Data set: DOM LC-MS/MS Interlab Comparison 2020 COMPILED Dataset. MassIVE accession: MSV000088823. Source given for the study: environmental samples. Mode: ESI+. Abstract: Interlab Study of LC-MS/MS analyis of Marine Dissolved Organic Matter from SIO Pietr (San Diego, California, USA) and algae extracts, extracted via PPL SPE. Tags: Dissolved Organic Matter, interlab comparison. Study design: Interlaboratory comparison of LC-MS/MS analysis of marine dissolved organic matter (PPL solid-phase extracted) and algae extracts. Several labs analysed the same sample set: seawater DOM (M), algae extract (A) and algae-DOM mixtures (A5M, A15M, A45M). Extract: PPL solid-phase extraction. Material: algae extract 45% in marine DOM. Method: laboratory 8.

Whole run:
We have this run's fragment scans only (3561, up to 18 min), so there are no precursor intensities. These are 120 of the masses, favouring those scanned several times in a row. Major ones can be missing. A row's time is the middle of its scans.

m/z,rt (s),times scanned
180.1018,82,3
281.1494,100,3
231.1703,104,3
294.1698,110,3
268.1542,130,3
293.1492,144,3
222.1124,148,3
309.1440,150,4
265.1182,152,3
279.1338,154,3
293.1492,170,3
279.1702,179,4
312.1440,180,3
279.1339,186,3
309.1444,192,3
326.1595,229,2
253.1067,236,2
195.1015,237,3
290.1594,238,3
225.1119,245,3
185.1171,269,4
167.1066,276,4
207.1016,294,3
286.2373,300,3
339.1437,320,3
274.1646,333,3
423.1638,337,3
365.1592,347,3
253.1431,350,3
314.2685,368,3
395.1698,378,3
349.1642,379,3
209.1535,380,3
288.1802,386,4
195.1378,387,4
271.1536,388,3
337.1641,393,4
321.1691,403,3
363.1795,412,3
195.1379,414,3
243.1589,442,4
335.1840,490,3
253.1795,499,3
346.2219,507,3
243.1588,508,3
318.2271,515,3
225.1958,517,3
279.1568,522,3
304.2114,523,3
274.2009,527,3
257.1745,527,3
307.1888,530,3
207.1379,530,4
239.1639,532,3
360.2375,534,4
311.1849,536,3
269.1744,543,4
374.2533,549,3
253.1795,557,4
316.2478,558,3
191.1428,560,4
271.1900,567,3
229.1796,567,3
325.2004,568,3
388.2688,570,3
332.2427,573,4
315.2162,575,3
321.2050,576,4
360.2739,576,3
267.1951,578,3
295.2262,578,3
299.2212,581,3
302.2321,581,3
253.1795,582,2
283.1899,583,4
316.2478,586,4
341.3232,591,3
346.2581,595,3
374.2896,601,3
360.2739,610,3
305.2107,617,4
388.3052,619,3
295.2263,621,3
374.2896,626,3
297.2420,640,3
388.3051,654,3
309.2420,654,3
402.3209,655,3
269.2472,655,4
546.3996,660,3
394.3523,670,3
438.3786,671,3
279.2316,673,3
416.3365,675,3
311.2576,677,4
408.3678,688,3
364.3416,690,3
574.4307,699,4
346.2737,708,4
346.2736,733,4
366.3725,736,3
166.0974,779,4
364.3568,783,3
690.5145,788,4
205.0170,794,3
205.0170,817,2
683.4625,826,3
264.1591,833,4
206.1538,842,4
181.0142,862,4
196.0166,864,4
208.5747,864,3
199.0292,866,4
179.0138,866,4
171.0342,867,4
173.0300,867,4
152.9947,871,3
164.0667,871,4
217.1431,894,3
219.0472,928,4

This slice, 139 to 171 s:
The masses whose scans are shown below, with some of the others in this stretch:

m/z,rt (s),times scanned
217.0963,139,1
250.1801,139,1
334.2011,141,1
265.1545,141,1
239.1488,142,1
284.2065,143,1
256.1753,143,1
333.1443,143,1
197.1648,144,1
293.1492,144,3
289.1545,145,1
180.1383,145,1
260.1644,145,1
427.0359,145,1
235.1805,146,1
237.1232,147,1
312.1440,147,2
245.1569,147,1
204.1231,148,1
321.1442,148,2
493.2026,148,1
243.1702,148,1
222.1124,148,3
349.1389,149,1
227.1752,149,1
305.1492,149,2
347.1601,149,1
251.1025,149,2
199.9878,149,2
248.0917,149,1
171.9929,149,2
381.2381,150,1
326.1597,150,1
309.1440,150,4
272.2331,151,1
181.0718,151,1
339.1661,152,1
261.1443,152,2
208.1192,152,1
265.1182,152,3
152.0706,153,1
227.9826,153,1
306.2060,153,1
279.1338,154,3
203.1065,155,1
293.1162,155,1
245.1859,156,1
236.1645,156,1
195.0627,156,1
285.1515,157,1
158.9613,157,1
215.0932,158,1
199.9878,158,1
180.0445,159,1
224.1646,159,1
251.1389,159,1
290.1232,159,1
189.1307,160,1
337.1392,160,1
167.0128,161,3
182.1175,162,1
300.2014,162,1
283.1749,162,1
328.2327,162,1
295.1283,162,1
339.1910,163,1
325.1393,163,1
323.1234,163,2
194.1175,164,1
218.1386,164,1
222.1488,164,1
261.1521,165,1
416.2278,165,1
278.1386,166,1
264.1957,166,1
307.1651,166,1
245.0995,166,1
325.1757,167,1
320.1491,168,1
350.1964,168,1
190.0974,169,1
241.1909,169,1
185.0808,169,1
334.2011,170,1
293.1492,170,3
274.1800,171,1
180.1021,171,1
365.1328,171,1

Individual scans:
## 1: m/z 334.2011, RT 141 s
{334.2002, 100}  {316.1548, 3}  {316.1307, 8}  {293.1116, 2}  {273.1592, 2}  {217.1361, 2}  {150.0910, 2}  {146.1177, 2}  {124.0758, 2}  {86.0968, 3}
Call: Ion formula probably C19H28NO4+. A better scan would help confirm this.

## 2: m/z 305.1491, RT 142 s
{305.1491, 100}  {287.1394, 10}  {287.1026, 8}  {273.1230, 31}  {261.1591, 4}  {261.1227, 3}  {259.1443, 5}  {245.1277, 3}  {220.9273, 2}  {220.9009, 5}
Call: Precursor loses H2O to 287.1394, CH4O to 273.1230, CO2 to 261.1591, CH2O2 to 259.1443. Fragment formulas: 287.1394 C16H19N2O3+, 273.1230 C15H17N2O3+. Likely formula C16H20N2O4 ([M+H]+, ion C16H21N2O4+).

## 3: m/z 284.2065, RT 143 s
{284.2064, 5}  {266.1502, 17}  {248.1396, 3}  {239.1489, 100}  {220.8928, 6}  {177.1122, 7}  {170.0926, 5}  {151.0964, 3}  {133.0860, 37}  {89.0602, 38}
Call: Precursor loses C2H7N to 239.1489. Likely formula C12H26O6 ([M+NH4]+, ion C12H30NO6+). A better scan would help confirm this.
Structure candidates for C12H26O6 [M+NH4]+, most likely first: 0.33 3,6,9,12,15-Pentaoxaheptadecan-1-ol, CCOCCOCCOCCOCCOCCO; 0.67 none of these

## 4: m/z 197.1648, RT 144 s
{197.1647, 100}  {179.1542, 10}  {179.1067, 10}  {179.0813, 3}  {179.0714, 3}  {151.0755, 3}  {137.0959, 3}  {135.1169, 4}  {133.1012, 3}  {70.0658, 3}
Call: Precursor loses H2O to 179.1542. Assigned ions: 179.1542 C11H19N2+, 135.1169 C10H15+. Ion formula probably C11H21N2O+.

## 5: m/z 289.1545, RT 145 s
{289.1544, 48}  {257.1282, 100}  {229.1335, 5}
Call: Precursor loses CH4O to 257.1282. Assigned ions: 257.1282 C15H17N2O2+, 229.1335 C14H17N2O+. Tentatively COC(=O)c1ccc(C)cc1C1=NC(C)(C(C)C)C(=O)N1 or a related isomer (C16H20N2O3, [M+H]+).
Structure candidates for C16H20N2O3 [M+H]+, most likely first: 0.31 COC(=O)c1ccc(C)cc1C1=NC(C)(C(C)C)C(=O)N1; 0.16 Imazamethabenz methyl (meta), COC(=O)c1cc(C)ccc1C1=NC(C)(C(C)C)C(=O)N1; 0.06 Rollipyrrole, C=CC1=C(C)C(=O)NC1(C=C1NC(=O)C(CC)=C1C)OC; 0.04 CCC1=C(C)C(=O)NC1=Cc1[nH]c(C)c(C(=O)OC)c1C; 0.43 none of these

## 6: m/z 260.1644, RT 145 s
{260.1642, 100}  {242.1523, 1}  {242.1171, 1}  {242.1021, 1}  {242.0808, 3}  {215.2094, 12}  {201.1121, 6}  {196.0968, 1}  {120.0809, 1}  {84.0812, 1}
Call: Ion formula C16H22NO2+; adduct and structure open. A better scan would help confirm this.

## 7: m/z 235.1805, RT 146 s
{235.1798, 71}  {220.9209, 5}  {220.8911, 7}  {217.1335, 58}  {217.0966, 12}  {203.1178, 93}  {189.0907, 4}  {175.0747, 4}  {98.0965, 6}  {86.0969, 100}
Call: Assigned product ions: 98.0965 C6H12N+, 86.0969 C5H12N+. Likely formula C14H22N2O ([M+H]+, ion C14H23N2O+).

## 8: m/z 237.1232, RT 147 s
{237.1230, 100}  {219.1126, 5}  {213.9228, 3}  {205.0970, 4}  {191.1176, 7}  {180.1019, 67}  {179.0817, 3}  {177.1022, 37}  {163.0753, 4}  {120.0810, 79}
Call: Precursor loses C2H4O2 to 177.1022. Fragments: 180.1019 C10H14NO2+, 177.1022 C10H13N2O+, 120.0810 C8H10N+. Tentatively methyl (2S)-2-[(2-aminoacetyl)amino]-3-phenylpropanoate, COC(=O)C(Cc1ccccc1)NC(=O)CN or a related isomer (C12H16N2O3, [M+H]+).
Structure candidates for C12H16N2O3 [M+H]+, most likely first: 0.43 methyl (2S)-2-[(2-aminoacetyl)amino]-3-phenylpropanoate, COC(=O)C(Cc1ccccc1)NC(=O)CN; 0.57 none of these

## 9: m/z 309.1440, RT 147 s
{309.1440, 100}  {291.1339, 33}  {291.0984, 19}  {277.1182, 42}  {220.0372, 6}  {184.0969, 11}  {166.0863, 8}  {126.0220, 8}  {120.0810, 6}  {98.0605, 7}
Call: Precursor loses H2O to 291.1339, CH4O to 277.1182. Peaks explained: 291.1339 C15H19N2O4+, 277.1182 C14H17N2O4+, 184.0969 C9H14NO3+. Likely formula C15H20N2O5 ([M+H]+, ion C15H21N2O5+).

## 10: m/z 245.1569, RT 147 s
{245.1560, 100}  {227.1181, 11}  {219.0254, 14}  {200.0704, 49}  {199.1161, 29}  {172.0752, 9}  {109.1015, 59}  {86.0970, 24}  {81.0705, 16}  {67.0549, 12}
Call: Precursor loses C2H6O to 199.1161. Low-mass fragments fit 109.1015 C8H13+.

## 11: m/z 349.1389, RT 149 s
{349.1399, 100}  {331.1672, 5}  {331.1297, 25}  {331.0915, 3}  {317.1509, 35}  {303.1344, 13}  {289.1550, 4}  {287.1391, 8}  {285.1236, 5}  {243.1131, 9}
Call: Precursor loses H2O to 331.1297, CH2O2 to 303.1344, CH2O2 + H2O to 285.1236. Fragment formulas: 331.1297 C17H19N2O5+, 303.1344 C16H19N2O4+. Ion formula C17H21N2O6+; adduct and structure open.

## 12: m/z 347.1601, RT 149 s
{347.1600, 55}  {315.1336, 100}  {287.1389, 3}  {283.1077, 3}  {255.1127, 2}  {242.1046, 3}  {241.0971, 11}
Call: Precursor loses CH4O to 315.1336. Assigned product ions: 315.1336 C17H19N2O4+, 241.0971 C14H13N2O2+. Tentatively COc1cc(-c2nc3c(n2O)C(=O)CC(C)(C)C3)cc(OC)c1OC or a related isomer (C18H22N2O5, [M+H]+).

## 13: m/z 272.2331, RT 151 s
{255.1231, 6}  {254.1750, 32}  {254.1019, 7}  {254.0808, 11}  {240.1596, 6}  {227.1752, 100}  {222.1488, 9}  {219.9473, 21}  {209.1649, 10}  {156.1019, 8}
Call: Precursor loses C2H7N to 227.1752. Low-mass fragments fit 156.1019 C8H14NO2+.

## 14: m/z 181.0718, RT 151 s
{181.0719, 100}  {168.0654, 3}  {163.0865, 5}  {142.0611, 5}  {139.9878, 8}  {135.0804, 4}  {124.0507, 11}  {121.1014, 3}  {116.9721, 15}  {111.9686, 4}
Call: Ion formula C7H9N4O2+; adduct and structure open. A better scan would help confirm this.

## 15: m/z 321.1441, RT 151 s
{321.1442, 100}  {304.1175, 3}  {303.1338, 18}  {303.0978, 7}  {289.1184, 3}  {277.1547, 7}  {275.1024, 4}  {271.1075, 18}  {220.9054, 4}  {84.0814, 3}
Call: Precursor loses H2O to 303.1338, CH4O to 289.1184, CO2 to 277.1547, C2H6O to 275.1024. Assigned product ions: 303.1338 C16H19N2O4+, 277.1547 C15H21N2O3+, 271.1075 C15H15N2O3+. Likely formula C16H20N2O5 ([M+H]+, ion C16H21N2O5+).

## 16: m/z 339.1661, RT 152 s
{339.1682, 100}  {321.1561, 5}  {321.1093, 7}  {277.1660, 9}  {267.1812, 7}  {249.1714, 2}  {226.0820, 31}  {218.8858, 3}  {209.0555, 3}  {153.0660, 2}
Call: Precursor loses H2O to 321.1561. Ion formula probably C15H23N4O5+. A better scan would help confirm this.

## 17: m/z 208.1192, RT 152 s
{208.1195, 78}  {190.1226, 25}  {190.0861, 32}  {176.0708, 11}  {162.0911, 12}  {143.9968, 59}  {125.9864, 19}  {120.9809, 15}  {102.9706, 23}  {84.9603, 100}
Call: Low-mass fragments fit 162.0911 C10H12NO+.

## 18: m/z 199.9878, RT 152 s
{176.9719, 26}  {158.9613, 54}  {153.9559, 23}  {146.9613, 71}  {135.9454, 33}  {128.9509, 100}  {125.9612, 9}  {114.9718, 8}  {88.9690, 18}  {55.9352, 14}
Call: Likely inorganic or metal-containing ion.

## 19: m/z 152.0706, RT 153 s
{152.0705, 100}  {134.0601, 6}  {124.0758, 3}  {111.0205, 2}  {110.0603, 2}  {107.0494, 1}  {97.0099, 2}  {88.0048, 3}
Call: Precursor loses H2O to 134.0601, CO to 124.0758, C2H2O to 110.0603, CH3NO to 107.0494. Peaks explained: 134.0601 C8H8NO+, 124.0758 C7H10NO+, 110.0603 C6H8NO+, 107.0494 C7H7O+. Likely formula C8H9NO2 ([M+H]+, ion C8H10NO2+).

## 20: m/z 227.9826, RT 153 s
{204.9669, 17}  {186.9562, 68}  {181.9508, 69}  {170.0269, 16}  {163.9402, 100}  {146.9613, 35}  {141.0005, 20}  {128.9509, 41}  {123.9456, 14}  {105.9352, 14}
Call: Likely inorganic or metal-containing ion.

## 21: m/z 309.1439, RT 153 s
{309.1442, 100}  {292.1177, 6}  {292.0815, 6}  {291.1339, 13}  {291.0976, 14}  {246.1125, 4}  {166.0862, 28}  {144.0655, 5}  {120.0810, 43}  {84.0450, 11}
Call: Fragments: 292.1177 C15H18NO5+, 291.1339 C15H19N2O4+, 166.0862 C9H12NO2+, 144.0655 C6H10NO3+, 120.0810 C8H10N+, 84.0450 C4H6NO+. Likely formula C15H20N2O5 ([M+H]+, ion C15H21N2O5+). Class: Carboxylic acids and derivatives.
Structure candidates for C15H20N2O5 [M+H]+, most likely first: 0.16 COC(=O)C(N)CCC(=O)NC(Cc1ccccc1)C(=O)O (in silico); 0.84 none of these

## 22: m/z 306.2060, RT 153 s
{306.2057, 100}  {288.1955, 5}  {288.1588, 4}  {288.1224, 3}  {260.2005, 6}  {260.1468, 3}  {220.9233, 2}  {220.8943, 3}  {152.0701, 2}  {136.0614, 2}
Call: Precursor loses H2O to 288.1955, CH2O2 to 260.2005. Assigned ions: 288.1955 C18H26NO2+, 260.2005 C17H26NO+. Likely formula C18H27NO3 ([M+H]+, ion C18H28NO3+).

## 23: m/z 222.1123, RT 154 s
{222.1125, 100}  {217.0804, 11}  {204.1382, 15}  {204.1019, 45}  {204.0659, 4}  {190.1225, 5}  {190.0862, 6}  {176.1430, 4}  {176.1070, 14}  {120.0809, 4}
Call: Precursor loses H2O to 204.1019, CH4O to 190.0862, CH2O2 to 176.1070. Assigned product ions: 204.1019 C12H14NO2+, 190.0862 C11H12NO2+, 176.1070 C11H14NO+, 120.0809 C8H10N+. Likely formula C12H15NO3 ([M+H]+, ion C12H16NO3+).

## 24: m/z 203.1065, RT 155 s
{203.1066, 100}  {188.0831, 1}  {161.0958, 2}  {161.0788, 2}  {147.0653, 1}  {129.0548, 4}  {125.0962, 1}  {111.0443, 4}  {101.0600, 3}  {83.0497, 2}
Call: Precursor loses C2H2O to 161.0958. Assigned ions: 161.0958 C11H13O+, 111.0443 C6H7O2+, 101.0600 C5H9O2+, 83.0497 C5H7O+. Ion formula probably C13H15O2+.

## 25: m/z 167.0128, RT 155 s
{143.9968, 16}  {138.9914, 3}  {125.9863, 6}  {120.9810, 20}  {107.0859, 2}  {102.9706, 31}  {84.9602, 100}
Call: Likely inorganic or metal-containing ion.

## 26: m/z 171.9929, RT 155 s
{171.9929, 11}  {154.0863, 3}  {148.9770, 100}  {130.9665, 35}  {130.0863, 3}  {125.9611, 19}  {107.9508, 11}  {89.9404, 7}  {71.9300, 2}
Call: Likely inorganic or metal-containing ion.

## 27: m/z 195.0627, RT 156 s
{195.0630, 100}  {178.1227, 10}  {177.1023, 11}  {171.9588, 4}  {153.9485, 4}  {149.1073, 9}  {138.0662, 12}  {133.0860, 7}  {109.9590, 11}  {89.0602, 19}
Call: Likely formula C8H12O4 ([M+Na]+, ion C8H12NaO4+).

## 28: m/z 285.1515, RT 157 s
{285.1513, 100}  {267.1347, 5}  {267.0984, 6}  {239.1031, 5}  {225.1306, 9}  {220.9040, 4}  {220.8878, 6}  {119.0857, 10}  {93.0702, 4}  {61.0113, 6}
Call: Precursor loses C2H4O2 to 225.1306. Ion formula probably C15H25O3S+. A better scan would help confirm this.

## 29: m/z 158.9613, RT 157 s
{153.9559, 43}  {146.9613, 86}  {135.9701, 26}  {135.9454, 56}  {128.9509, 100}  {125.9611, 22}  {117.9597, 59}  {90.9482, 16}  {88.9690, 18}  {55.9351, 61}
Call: Likely salt cluster ion.

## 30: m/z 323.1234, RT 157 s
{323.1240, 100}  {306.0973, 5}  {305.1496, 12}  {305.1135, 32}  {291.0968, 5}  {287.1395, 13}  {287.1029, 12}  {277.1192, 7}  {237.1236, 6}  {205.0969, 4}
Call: Precursor loses H2O to 305.1135, 2 H2O to 287.1029, CH2O2 to 277.1192, C3H2O3 to 237.1236. Assigned ions: 305.1135 C15H17N2O5+, 287.1029 C15H15N2O4+, 277.1192 C14H17N2O4+. Likely formula C15H18N2O6 ([M+H]+, ion C15H19N2O6+).

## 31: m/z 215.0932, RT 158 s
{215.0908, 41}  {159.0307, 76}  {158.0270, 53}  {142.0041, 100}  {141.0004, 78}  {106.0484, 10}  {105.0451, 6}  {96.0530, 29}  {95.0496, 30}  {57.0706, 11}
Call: Precursor loses C4H8 to 159.0307. Low-mass fragments fit 105.0451 C6H5N2+, 95.0496 C6H7O+.

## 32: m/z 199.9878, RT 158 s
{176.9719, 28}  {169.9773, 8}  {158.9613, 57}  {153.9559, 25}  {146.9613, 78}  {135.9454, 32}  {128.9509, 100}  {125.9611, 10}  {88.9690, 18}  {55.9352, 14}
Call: Likely inorganic or metal-containing ion.

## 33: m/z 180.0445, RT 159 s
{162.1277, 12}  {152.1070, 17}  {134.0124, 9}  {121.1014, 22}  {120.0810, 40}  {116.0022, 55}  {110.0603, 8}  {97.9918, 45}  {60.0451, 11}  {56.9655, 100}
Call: Reads as calcium adduct ion (CaC6H10N3O+).

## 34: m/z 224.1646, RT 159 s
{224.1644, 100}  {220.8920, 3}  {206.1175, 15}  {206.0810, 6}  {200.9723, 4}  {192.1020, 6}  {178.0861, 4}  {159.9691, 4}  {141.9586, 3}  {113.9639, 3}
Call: Ion formula probably C13H22NO2+. A better scan would help confirm this.

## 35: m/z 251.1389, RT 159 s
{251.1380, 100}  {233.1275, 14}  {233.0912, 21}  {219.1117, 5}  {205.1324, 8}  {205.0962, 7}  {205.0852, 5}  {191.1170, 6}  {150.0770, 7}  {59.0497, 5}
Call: Ion formula probably C13H19N2O3+.

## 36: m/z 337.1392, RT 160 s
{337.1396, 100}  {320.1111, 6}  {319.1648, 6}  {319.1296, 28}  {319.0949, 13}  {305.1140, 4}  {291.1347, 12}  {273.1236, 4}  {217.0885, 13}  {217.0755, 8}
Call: Precursor loses H2O to 319.1296, CH4O to 305.1140, CH2O2 to 291.1347, CH2O2 + H2O to 273.1236. Assigned ions: 319.1296 C16H19N2O5+, 291.1347 C15H19N2O4+. Likely formula C16H20N2O6 ([M+H]+, ion C16H21N2O6+).

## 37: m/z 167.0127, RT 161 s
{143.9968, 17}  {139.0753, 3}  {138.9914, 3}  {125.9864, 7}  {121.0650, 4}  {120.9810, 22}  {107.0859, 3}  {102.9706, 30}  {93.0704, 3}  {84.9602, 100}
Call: Likely inorganic or metal-containing ion.

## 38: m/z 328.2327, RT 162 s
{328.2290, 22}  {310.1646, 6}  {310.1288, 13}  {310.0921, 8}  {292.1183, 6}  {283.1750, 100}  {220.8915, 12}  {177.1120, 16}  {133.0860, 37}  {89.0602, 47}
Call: Precursor loses C2H7N to 283.1750. Likely formula C14H30O7 ([M+NH4]+, ion C14H34NO7+). Class: Organooxygen compounds. A better scan would help confirm this.

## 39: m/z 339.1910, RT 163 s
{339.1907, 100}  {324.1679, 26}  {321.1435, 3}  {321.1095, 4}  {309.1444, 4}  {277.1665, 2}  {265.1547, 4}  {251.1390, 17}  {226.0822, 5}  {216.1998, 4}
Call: Assigned ions: 309.1444 C15H21N2O5+, 265.1547 C14H21N2O3+, 251.1390 C13H19N2O3+. Ion formula probably C17H27N2O5+.

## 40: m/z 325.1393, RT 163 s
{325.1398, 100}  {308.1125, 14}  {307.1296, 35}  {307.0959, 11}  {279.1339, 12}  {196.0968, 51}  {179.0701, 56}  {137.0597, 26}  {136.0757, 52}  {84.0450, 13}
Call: Likely formula C15H20N2O6 ([M+H]+, ion C15H21N2O6+).
Structure candidates for C15H20N2O6 [M+H]+, most likely first: 0.19 COC(=O)C(Cc1ccc(O)cc1)NC(=O)CCC(N)C(=O)O (in silico); 0.81 none of these

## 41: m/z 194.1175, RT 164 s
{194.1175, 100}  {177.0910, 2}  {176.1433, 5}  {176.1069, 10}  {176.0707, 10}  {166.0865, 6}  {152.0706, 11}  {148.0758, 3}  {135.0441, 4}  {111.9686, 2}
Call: Precursor loses H2O to 176.1069, C2H4 to 166.0865, C3H6 to 152.0706, C3H9N to 135.0441. Assigned ions: 176.1069 C11H14NO+, 152.0706 C8H10NO2+. Likely formula C11H15NO2 ([M+H]+, ion C11H16NO2+).

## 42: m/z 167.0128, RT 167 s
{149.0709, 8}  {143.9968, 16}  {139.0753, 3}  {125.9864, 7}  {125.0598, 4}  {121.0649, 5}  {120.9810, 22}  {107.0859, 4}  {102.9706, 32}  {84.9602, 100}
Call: Likely inorganic or metal-containing ion.

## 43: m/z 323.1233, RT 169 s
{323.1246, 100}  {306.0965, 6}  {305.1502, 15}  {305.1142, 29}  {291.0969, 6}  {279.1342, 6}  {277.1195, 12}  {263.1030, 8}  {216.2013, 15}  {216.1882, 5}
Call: Precursor loses NH3 to 306.0965, H2O to 305.1142, CH2O2 to 277.1195, C2H4O2 to 263.1030. Likely formula C15H18N2O6 ([M+H]+, ion C15H19N2O6+). A better scan would help confirm this.

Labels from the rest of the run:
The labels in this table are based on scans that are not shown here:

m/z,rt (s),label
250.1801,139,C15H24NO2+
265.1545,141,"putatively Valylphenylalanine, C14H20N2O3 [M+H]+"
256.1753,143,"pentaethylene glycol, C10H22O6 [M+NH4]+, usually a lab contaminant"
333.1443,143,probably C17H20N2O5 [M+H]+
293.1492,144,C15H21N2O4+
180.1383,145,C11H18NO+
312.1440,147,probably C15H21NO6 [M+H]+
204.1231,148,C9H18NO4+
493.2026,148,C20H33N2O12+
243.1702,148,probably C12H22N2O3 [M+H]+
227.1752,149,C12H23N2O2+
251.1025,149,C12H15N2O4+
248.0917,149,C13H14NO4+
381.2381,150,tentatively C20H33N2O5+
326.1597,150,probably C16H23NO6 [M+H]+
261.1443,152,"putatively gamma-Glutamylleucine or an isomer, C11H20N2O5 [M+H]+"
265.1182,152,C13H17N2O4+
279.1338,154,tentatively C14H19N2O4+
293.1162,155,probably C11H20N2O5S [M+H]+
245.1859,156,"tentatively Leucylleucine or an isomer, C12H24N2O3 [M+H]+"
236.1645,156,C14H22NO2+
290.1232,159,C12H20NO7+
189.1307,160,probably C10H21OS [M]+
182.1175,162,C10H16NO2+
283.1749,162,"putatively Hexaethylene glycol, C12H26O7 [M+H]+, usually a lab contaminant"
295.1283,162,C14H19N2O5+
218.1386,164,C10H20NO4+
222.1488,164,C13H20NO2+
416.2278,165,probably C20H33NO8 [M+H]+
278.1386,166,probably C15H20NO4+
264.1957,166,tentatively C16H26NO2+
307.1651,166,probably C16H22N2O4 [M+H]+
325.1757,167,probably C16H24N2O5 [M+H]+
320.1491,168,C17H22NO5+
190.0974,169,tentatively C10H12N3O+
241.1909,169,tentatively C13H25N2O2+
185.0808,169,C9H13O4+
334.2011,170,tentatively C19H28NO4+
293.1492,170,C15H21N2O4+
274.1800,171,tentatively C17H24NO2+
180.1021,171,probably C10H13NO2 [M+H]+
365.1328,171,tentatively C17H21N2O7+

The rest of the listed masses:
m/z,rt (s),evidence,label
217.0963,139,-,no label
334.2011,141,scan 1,tentatively C19H28NO4+
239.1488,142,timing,"probably [M+H]+ of the molecule that gives 256.1753 (pentaethylene glycol), usually a lab contaminant"
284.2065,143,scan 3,probably C12H26O6 [M+NH4]+
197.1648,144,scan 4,tentatively C11H21N2O+
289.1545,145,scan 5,"tentatively COC(=O)c1ccc(C)cc1C1=NC(C)(C(C)C)C(=O)N1 or an isomer, C16H20N2O3 [M+H]+"
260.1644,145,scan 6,probably C16H22NO2+
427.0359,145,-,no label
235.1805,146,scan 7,probably C14H22N2O [M+H]+
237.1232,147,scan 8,"tentatively methyl (2S)-2-[(2-aminoacetyl)amino]-3-phenylpropanoate or an isomer, C12H16N2O3 [M+H]+"
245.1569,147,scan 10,no label
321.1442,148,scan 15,probably C16H20N2O5 [M+H]+
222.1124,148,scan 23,probably C12H15NO3 [M+H]+
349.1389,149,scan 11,C17H21N2O6+
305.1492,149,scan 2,probably C16H20N2O4 [M+H]+
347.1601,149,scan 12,"tentatively COc1cc(-c2nc3c(n2O)C(=O)CC(C)(C)C3)cc(OC)c1OC or an isomer, C18H22N2O5 [M+H]+"
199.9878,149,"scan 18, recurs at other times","probably an inorganic or metal-containing ion (perhaps background, or a peak's tail)"
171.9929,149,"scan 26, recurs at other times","probably an inorganic or metal-containing ion (perhaps background, or a peak's tail)"
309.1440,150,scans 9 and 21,probably C15H20N2O5 [M+H]+
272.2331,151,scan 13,no label
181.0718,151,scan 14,probably C7H9N4O2+
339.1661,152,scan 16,tentatively C15H23N4O5+
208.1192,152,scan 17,no label
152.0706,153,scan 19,probably C8H9NO2 [M+H]+
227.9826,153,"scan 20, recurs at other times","probably an inorganic or metal-containing ion (perhaps background, or a peak's tail)"
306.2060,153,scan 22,probably C18H27NO3 [M+H]+
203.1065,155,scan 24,tentatively C13H15O2+
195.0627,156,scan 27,probably C8H12O4 [M+Na]+
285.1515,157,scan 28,tentatively C15H25O3S+
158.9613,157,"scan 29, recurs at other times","probably a salt cluster ion (perhaps background, or a peak's tail)"
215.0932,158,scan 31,no label
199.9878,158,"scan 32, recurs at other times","probably an inorganic or metal-containing ion (perhaps background, or a peak's tail)"
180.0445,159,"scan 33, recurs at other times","probably a calcium adduct ion (perhaps background, or a peak's tail)"
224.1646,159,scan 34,tentatively C13H22NO2+
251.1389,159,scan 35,tentatively C13H19N2O3+
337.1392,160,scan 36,probably C16H20N2O6 [M+H]+
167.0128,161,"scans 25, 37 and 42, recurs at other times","probably an inorganic or metal-containing ion (perhaps background, or a peak's tail)"
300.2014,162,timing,"probably [M+NH4]+ of the molecule that gives 283.1749 (putatively Hexaethylene glycol), usually a lab contaminant"
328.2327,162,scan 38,probably C14H30O7 [M+NH4]+
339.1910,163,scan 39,tentatively C17H27N2O5+
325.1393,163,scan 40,probably C15H20N2O6 [M+H]+
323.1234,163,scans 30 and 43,probably C15H18N2O6 [M+H]+
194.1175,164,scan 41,probably C11H15NO2 [M+H]+
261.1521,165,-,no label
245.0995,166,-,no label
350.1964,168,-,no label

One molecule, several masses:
- At 143 s, 2 masses probably come from one molecule, pentaethylene glycol (C10H22O6), usually a lab contaminant: 256.1753 [M+NH4]+ and 239.1488 [M+H]+.
- At 162 s, 2 masses probably come from one molecule, putatively Hexaethylene glycol (C12H26O7), usually a lab contaminant: 283.1749 [M+H]+ and 300.2014 [M+NH4]+.